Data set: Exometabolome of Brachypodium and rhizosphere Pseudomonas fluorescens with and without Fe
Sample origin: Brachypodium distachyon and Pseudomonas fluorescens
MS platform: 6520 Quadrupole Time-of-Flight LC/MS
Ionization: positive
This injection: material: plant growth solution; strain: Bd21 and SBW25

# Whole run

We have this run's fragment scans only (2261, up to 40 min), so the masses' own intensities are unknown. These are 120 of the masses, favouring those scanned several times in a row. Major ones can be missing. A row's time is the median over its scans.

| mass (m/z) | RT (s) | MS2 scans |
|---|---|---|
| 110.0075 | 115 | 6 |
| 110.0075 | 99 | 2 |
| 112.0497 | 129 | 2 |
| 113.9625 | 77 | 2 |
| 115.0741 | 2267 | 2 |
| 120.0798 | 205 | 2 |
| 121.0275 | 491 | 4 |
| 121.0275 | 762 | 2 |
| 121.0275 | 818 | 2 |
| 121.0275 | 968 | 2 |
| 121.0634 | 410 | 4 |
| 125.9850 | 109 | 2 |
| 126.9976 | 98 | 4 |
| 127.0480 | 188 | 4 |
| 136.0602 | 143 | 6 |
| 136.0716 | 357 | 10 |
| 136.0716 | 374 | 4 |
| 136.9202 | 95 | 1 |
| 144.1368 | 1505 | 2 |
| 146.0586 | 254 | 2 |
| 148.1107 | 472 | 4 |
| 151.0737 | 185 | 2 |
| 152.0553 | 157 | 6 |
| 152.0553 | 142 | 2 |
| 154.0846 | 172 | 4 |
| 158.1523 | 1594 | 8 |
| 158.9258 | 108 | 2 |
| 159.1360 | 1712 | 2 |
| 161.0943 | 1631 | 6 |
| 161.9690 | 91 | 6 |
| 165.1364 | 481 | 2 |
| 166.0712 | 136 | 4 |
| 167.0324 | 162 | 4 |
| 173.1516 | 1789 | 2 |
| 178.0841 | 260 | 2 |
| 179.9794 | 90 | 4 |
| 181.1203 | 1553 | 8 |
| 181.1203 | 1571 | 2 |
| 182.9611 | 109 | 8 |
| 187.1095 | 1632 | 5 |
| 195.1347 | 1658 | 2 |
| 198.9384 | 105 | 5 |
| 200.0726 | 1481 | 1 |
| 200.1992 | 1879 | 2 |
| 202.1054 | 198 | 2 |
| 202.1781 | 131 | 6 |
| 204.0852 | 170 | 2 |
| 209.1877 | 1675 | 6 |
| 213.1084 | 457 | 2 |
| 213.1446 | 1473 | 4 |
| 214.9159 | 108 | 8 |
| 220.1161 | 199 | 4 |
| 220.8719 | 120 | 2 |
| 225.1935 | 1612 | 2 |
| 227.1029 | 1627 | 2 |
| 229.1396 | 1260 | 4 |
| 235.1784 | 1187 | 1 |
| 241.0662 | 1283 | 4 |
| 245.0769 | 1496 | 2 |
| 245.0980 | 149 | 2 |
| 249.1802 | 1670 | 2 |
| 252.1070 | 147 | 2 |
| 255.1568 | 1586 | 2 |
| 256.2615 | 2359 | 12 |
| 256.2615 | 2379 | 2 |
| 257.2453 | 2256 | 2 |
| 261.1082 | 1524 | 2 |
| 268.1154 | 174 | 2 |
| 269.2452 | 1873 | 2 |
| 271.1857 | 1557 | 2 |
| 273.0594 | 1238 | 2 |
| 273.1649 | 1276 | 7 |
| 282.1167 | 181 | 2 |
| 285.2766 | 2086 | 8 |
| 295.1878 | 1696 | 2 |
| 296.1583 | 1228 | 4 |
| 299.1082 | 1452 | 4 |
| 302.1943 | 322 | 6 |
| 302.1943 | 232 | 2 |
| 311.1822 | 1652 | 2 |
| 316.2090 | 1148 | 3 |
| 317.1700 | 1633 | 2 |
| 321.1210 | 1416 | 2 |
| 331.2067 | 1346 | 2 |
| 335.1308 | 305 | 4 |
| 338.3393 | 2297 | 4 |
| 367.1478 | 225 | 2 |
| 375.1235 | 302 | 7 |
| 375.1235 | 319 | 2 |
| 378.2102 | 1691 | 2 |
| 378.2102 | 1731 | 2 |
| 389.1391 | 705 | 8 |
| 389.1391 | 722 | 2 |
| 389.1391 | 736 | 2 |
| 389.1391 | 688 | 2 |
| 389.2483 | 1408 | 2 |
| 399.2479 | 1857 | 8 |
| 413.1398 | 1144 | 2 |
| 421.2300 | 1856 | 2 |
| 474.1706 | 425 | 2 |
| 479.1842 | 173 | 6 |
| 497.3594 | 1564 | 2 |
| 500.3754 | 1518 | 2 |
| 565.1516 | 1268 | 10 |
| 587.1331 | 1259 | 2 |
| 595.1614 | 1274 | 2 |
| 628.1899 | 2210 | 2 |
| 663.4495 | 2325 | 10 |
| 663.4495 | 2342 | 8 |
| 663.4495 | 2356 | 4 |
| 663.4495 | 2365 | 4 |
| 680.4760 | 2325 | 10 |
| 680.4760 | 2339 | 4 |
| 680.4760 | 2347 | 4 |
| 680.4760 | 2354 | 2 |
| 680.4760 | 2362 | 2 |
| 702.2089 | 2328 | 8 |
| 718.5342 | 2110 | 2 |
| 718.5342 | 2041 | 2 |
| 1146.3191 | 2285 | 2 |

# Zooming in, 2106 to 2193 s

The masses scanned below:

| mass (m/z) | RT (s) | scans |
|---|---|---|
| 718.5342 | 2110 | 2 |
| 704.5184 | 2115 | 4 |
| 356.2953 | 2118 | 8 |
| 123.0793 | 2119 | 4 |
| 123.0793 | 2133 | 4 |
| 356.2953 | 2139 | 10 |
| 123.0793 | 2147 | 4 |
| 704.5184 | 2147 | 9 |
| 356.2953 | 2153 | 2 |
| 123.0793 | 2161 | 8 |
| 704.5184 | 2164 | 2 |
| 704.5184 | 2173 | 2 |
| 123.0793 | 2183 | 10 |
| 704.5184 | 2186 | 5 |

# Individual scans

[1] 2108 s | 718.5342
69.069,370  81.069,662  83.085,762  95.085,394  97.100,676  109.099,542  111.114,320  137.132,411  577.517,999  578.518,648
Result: Fragments are those of a phosphatidylethanolamine. Mass fits PE 34:1, C39H76NO8P, as [M+H]+. Sum composition; the individual chains are not resolved.
Annotated peaks: m/z 69.069 C5H9+; m/z 81.069 C6H9+; m/z 83.085 C6H11+; m/z 95.085 C7H11+; m/z 97.100 C7H13+; m/z 109.099 C8H13+; m/z 137.132 C10H17+; m/z 577.517 C37H69O4+; m/z 578.518 C33H73NO4P+

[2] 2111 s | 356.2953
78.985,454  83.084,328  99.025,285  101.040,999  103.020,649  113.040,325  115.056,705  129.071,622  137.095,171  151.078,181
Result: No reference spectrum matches. Tentative formulas, best first: C21H42NOS+, score 0.54. Top candidate: [M+H]+ of C21H41NOS. Assuming C21H42NOS+: fragment formulas: 137.095 C9H13O+, 115.056 C6H11S+, 113.040 C6H9S+, 103.020 C4H7OS+, 101.040 C5H9S+, 99.025 C5H7S+, 83.084 C6H11+.

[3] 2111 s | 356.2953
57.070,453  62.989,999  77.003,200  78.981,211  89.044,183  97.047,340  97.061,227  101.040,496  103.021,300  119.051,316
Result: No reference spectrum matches. No confident formula. Fragments with one fitting formula: 57.070 C4H9+.

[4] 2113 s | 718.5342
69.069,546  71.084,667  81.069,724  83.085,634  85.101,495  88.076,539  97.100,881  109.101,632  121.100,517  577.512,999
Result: Level 3: PE 34:1 | C39H76NO8P | [M+H]+.
Annotated peaks: m/z 69.069 C5H9+; m/z 71.084 C5H11+; m/z 81.069 C6H9+; m/z 83.085 C6H11+; m/z 85.101 C6H13+; m/z 97.100 C7H13+; m/z 109.101 C8H13+; m/z 121.100 C9H13+; m/z 577.512 C37H69O4+

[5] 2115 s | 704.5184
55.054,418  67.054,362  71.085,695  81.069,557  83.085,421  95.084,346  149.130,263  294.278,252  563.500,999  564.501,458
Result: Lipid: PE 33:1 (C38H74NO8P, [M+H]+).
Annotated peaks: m/z 55.054 C4H7+; m/z 67.054 C5H7+; m/z 71.085 C5H11+; m/z 81.069 C6H9+; m/z 83.085 C6H11+; m/z 95.084 C7H11+; m/z 294.278 C19H36NO+; m/z 563.500 C36H67O4+

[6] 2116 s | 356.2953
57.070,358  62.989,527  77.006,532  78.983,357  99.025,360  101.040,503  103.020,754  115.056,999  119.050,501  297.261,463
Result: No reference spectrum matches. Tentative formulas, best first: C21H42NOS+, score 0.62. Top candidate: [M+H]+ of C21H41NOS. Assuming C21H42NOS+: fragments: 119.050 C5H11OS+, 115.056 C6H11S+, 103.020 C4H7OS+, 101.040 C5H9S+, 99.025 C5H7S+, 77.006 C2H5OS+, 62.989 CH3OS+, 57.070 C4H9+.

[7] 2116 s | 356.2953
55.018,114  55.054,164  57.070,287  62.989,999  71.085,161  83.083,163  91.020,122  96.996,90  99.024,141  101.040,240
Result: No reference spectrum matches. Tentative formulas, best first: C21H42NOS+, score 0.58. Top candidate: [M+H]+ of C21H41NOS. Assuming C21H42NOS+: fragment formulas: 99.024 C5H7S+, 91.020 C3H7OS+, 71.085 C5H11+, 62.989 CH3OS+, 57.070 C4H9+, 55.054 C4H7+, 55.018 C3H3O+.

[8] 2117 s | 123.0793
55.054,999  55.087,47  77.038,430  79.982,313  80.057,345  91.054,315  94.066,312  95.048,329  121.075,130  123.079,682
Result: Likely formula C8H10O ([M+H]+, ion C8H11O+).
Structure candidates for C8H10O [M+H]+, most likely first: 3,5-dimethyl-6-oxabicyclo[3.1.1]hepta-1,3-diene, CC1=CC2(C)CC(=C1)O2, p=0.17; bicyclo[4.2.0]octa-2,4-dien-3-ol, OC1=CC2CCC2C=C1, p=0.13; 1-ethynyl-2-methylcyclopent-2-en-1-ol, C#CC1(O)CCC=C1C, p=0.09; 2,5-dimethylphenol, Cc1ccc(C)c(O)c1, p=0.05; none of these, p=0.56
Annotated peaks: m/z 55.054 C4H7+; m/z 77.038 C6H5+; m/z 91.054 C7H7+; m/z 95.048 C6H7O+

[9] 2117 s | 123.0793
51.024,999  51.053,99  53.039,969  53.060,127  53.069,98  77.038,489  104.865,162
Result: Likely formula C8H10O ([M+H]+, ion C8H11O+). This scan alone may not settle the call.
Structure candidates for C8H10O [M+H]+, most likely first: 2-Methylanisole, COc1ccccc1C, p=0.31; 4-Methylanisole, COc1ccc(C)cc1, p=0.10; none of these, p=0.59
Annotated peaks: m/z 53.039 C4H5+; m/z 77.038 C6H5+

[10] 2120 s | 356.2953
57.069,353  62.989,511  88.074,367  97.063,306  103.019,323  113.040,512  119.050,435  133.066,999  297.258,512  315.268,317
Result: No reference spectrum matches. No confident formula. Fragments with one fitting formula: 88.074 C4H10NO+, 57.069 C4H9+.

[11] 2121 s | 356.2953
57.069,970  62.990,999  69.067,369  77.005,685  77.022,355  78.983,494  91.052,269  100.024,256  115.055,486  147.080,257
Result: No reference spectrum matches. Tentative formulas, best first: C21H42NOS+, score 0.15. Fragments with one fitting formula: 57.069 C4H9+.

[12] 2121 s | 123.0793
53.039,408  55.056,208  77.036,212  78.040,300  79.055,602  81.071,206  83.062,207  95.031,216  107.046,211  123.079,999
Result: Composition C8H11O+; not identified further. This scan alone may not settle the call.

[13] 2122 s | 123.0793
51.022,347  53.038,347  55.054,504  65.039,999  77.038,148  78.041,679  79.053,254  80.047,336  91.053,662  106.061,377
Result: Likely formula C8H10O ([M+H]+, ion C8H11O+).
Structure candidates for C8H10O [M+H]+, most likely first: 2-Methylanisole, COc1ccccc1C, p=0.39; 4-Methylanisole, COc1ccc(C)cc1, p=0.13; none of these, p=0.48
Annotated peaks: m/z 51.022 C4H3+; m/z 53.038 C4H5+; m/z 55.054 C4H7+; m/z 65.039 C5H5+; m/z 77.038 C6H5+; m/z 79.053 C6H7+; m/z 91.053 C7H7+

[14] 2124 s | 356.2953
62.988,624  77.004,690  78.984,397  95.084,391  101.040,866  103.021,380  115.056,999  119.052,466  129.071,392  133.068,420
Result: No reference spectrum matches. No confident formula.

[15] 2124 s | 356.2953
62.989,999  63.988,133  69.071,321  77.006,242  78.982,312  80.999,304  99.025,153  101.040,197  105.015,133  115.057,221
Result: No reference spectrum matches. No confident formula.

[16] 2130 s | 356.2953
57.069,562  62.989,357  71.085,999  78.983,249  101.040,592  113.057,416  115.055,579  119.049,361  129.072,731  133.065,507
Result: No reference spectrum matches. Tentative formulas, best first: C21H42NOS+, score 0.46. Fragments with one fitting formula: 71.085 C5H11+, 57.069 C4H9+.

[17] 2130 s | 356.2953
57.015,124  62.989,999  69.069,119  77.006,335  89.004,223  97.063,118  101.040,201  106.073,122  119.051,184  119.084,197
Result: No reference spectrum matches. Tentative formulas, best first: C21H42NOS+, score 0.55. Top candidate: [M+H]+ of C21H41NOS. Assuming C21H42NOS+: assigned product ions: 119.084 C9H11+, 119.051 C5H11OS+, 89.004 C3H5OS+, 77.006 C2H5OS+, 69.069 C5H9+, 62.989 CH3OS+.

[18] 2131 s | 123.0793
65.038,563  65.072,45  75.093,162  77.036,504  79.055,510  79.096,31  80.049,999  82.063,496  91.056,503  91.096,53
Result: Likely formula C8H10O ([M+H]+, ion C8H11O+). Much of the strong signal is not assigned to this ion.

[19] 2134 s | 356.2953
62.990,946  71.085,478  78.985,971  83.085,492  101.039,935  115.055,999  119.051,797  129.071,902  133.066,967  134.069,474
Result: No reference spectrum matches. No confident formula. Fragments with one fitting formula: 83.085 C6H11+, 71.085 C5H11+.

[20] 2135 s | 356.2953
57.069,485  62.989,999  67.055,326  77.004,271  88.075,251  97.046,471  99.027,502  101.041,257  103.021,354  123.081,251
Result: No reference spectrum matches. No confident formula. Fragments with one fitting formula: 88.075 C4H10NO+, 57.069 C4H9+.

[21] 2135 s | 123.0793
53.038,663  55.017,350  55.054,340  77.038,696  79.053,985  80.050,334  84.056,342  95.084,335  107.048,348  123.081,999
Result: Likely formula C8H10O ([M+H]+, ion C8H11O+).
Structure candidates for C8H10O [M+H]+, most likely first: 3-methylhept-2-en-6-ynal, C#CCCC(C)=CC=O, p=0.05; oct-2-en-7-yn-4-one, C#CCCC(=O)C=CC, p=0.05; none of these, p=0.90
Annotated peaks: m/z 53.038 C4H5+; m/z 55.017 C3H3O+; m/z 55.054 C4H7+; m/z 77.038 C6H5+; m/z 79.053 C6H7+; m/z 95.084 C7H11+; m/z 107.048 C7H7O+; m/z 123.081 C8H11O+ (precursor)

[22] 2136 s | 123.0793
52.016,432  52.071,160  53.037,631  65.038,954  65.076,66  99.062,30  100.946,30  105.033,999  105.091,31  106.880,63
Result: Likely formula C8H10O ([M+H]+, ion C8H11O+). Much of the strong signal is not assigned to this ion.

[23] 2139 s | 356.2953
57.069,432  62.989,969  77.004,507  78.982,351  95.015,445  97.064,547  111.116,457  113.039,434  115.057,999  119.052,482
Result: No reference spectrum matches. Tentative formulas, best first: C21H42NOS+, score 0.53. Top candidate: [M+H]+ of C21H41NOS. Assuming C21H42NOS+: peaks explained: 119.052 C5H11OS+, 115.057 C6H11S+, 111.116 C8H15+, 97.064 C6H9O+, 77.004 C2H5OS+, 62.989 CH3OS+, 57.069 C4H9+.

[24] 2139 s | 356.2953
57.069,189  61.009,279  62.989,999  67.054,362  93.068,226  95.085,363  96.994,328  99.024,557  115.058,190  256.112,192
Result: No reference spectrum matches. No confident formula. Fragments with one fitting formula: 95.085 C7H11+, 67.054 C5H7+, 57.069 C4H9+.

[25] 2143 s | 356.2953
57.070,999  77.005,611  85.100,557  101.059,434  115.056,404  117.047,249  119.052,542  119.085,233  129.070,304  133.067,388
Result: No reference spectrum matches. Tentative formulas, best first: C21H42NOS+, score 0.59. Top candidate: [M+H]+ of C21H41NOS. Assuming C21H42NOS+: fragment formulas: 133.067 C6H13OS+, 119.085 C9H11+, 119.052 C5H11OS+, 115.056 C6H11S+, 85.100 C6H13+, 77.005 C2H5OS+, 57.070 C4H9+.

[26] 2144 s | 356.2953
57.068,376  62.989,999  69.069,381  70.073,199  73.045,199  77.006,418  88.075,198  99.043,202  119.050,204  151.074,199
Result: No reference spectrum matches. No confident formula. Fragments with one fitting formula: 88.075 C4H10NO+, 69.069 C5H9+.

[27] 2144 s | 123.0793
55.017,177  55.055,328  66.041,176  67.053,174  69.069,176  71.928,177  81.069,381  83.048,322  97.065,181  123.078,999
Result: Composition C8H11O+; not identified further. This scan alone may not settle the call.

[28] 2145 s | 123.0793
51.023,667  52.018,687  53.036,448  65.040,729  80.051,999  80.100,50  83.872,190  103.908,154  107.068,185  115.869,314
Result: Likely formula C8H10O ([M+H]+, ion C8H11O+). Much of the strong signal is not assigned to this ion.

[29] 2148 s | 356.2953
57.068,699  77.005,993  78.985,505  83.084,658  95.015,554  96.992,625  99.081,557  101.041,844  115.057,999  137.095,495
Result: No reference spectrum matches. Tentative formulas, best first: C21H42NOS+, score 0.40. Fragments with one fitting formula: 83.084 C6H11+.

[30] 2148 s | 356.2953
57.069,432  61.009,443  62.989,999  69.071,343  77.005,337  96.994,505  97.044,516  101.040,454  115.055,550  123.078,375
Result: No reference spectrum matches. No confident formula. Fragments with one fitting formula: 57.069 C4H9+.

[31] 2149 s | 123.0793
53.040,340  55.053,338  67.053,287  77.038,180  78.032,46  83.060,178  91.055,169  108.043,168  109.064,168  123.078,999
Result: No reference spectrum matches. No confident formula. Precursor loses C2H6O to 77.038. Fragments with one fitting formula: 83.060 C4H7N2+, 77.038 C6H5+, 55.053 C4H7+.

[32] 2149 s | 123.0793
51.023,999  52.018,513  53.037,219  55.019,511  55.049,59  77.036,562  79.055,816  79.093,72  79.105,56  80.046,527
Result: Composition C8H11O+; not identified further. This scan alone may not settle the call.

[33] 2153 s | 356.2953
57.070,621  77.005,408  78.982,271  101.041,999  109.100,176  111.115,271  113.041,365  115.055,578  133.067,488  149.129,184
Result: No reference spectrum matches. No confident formula. Fragments with one fitting formula: 111.115 C8H15+, 109.100 C8H13+, 57.070 C4H9+.

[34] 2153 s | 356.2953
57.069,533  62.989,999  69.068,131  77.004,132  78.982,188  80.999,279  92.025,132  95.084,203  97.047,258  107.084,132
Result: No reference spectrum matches. Tentative formulas, best first: C21H42NOS+, score 0.48. Fragments with one fitting formula: 107.084 C8H11+, 95.084 C7H11+, 57.069 C4H9+.

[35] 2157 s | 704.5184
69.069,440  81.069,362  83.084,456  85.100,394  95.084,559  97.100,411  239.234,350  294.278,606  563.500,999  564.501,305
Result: Lipid: PE 33:1 (C38H74NO8P, [M+H]+).
Annotated peaks: m/z 69.069 C5H9+; m/z 81.069 C6H9+; m/z 83.084 C6H11+; m/z 85.100 C6H13+; m/z 97.100 C7H13+; m/z 239.234 C16H31O+; m/z 294.278 C19H36NO+; m/z 563.500 C36H67O4+

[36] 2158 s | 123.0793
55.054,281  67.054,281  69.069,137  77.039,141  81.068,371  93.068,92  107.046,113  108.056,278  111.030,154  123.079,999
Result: Composition C8H11O+; not identified further.
Structure candidates for C8H10O [M+H]+, most likely first: 7-methylbicyclo[3.2.0]hept-4-en-6-one, CC1C(=O)C2=CCCC21, p=0.30; 1-methyl-3-oxatricyclo[3.2.1.02,4]oct-2(4)-ene, CC12CCC(C1)C1=C2O1, p=0.25; 4-methyl-3,4-dihydro-2H-cyclopenta[b]furan, CC1C=CC2=C1CCO2, p=0.06; none of these, p=0.39
Annotated peaks: m/z 55.054 C4H7+; m/z 67.054 C5H7+; m/z 69.069 C5H9+; m/z 81.068 C6H9+; m/z 93.068 C7H9+; m/z 108.056 C7H8O+•; m/z 123.079 C8H11O+ (precursor)

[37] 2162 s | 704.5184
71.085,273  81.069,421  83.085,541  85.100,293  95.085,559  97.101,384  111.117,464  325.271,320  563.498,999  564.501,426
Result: PE 33:1, C38H74NO8P, [M+H]+; phosphatidylethanolamine by its class-specific fragments.
Annotated peaks: m/z 71.085 C5H11+; m/z 81.069 C6H9+; m/z 83.085 C6H11+; m/z 85.100 C6H13+; m/z 95.085 C7H11+; m/z 97.101 C7H13+; m/z 111.117 C8H15+; m/z 325.271 C20H37O3+; m/z 563.498 C36H67O4+

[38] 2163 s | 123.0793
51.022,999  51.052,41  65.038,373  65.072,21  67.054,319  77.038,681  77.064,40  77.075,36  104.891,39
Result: Likely formula C8H10O ([M+H]+, ion C8H11O+).
Annotated peaks: m/z 51.022 C4H3+; m/z 65.038 C5H5+; m/z 67.054 C5H7+; m/z 77.038 C6H5+

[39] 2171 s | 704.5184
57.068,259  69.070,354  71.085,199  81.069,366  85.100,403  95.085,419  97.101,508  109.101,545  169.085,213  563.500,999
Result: PE 33:1, C38H74NO8P, [M+H]+; phosphatidylethanolamine by its class-specific fragments.
Annotated peaks: m/z 57.068 C4H9+; m/z 69.070 C5H9+; m/z 71.085 C5H11+; m/z 81.069 C6H9+; m/z 85.100 C6H13+; m/z 95.085 C7H11+; m/z 97.101 C7H13+; m/z 109.101 C8H13+; m/z 169.085 C9H13O3+; m/z 563.500 C36H67O4+

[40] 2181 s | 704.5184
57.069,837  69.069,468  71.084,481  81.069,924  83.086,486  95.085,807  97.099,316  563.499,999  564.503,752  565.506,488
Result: Level 3: PE 33:1 | C38H74NO8P | [M+H]+. Only the total of carbons and double bonds is known.
Annotated peaks: m/z 57.069 C4H9+; m/z 69.069 C5H9+; m/z 71.084 C5H11+; m/z 81.069 C6H9+; m/z 83.086 C6H11+; m/z 95.085 C7H11+; m/z 97.099 C7H13+; m/z 563.499 C36H67O4+; m/z 564.503 C32H71NO4P+

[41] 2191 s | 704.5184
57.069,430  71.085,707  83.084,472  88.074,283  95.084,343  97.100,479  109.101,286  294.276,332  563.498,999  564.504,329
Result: Level 3: PE 33:1 | C38H74NO8P | [M+H]+.
Annotated peaks: m/z 57.069 C4H9+; m/z 71.085 C5H11+; m/z 83.084 C6H11+; m/z 88.074 C4H10NO+; m/z 95.084 C7H11+; m/z 97.100 C7H13+; m/z 109.101 C8H13+; m/z 294.276 C19H36NO+; m/z 563.498 C36H67O4+

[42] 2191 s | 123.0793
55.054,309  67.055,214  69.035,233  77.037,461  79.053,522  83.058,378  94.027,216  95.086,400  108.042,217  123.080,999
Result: Composition C8H11O+; not identified further.
Annotated peaks: m/z 55.054 C4H7+; m/z 77.037 C6H5+; m/z 79.053 C6H7+; m/z 95.086 C7H11+; m/z 123.080 C8H11O+ (precursor)

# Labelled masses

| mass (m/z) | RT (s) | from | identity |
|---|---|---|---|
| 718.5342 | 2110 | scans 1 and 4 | PE 34:1, C39H76NO8P [M+H]+ |
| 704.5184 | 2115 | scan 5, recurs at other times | PE 33:1, C38H74NO8P [M+H]+ (perhaps background, or a peak's tail) |
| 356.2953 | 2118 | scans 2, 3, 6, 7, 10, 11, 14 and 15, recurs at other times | unknown (perhaps background, or a peak's tail) |
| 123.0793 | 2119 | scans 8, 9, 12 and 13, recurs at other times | probably C8H10O [M+H]+ (perhaps background, or a peak's tail) |
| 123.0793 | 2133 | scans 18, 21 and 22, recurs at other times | probably C8H10O [M+H]+ (the spectrum may be mixed) (perhaps background, or a peak's tail) |
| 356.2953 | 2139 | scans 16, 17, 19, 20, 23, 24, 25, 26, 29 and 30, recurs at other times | unknown (perhaps background, or a peak's tail) |
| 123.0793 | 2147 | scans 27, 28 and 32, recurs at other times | probably C8H10O [M+H]+ (the spectrum may be mixed) (perhaps background, or a peak's tail) |
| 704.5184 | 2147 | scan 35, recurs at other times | PE 33:1, C38H74NO8P [M+H]+ (perhaps background, or a peak's tail) |
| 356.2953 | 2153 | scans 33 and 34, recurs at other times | unknown (perhaps background, or a peak's tail) |
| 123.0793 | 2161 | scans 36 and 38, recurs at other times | probably C8H10O [M+H]+ (perhaps background, or a peak's tail) |
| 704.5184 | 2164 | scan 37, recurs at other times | PE 33:1, C38H74NO8P [M+H]+ (perhaps background, or a peak's tail) |
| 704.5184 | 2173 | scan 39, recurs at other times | PE 33:1, C38H74NO8P [M+H]+ (perhaps background, or a peak's tail) |
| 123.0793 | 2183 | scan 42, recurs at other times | C8H11O+ (perhaps background, or a peak's tail) |
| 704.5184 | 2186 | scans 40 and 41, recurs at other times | PE 33:1, C38H74NO8P [M+H]+ (perhaps background, or a peak's tail) |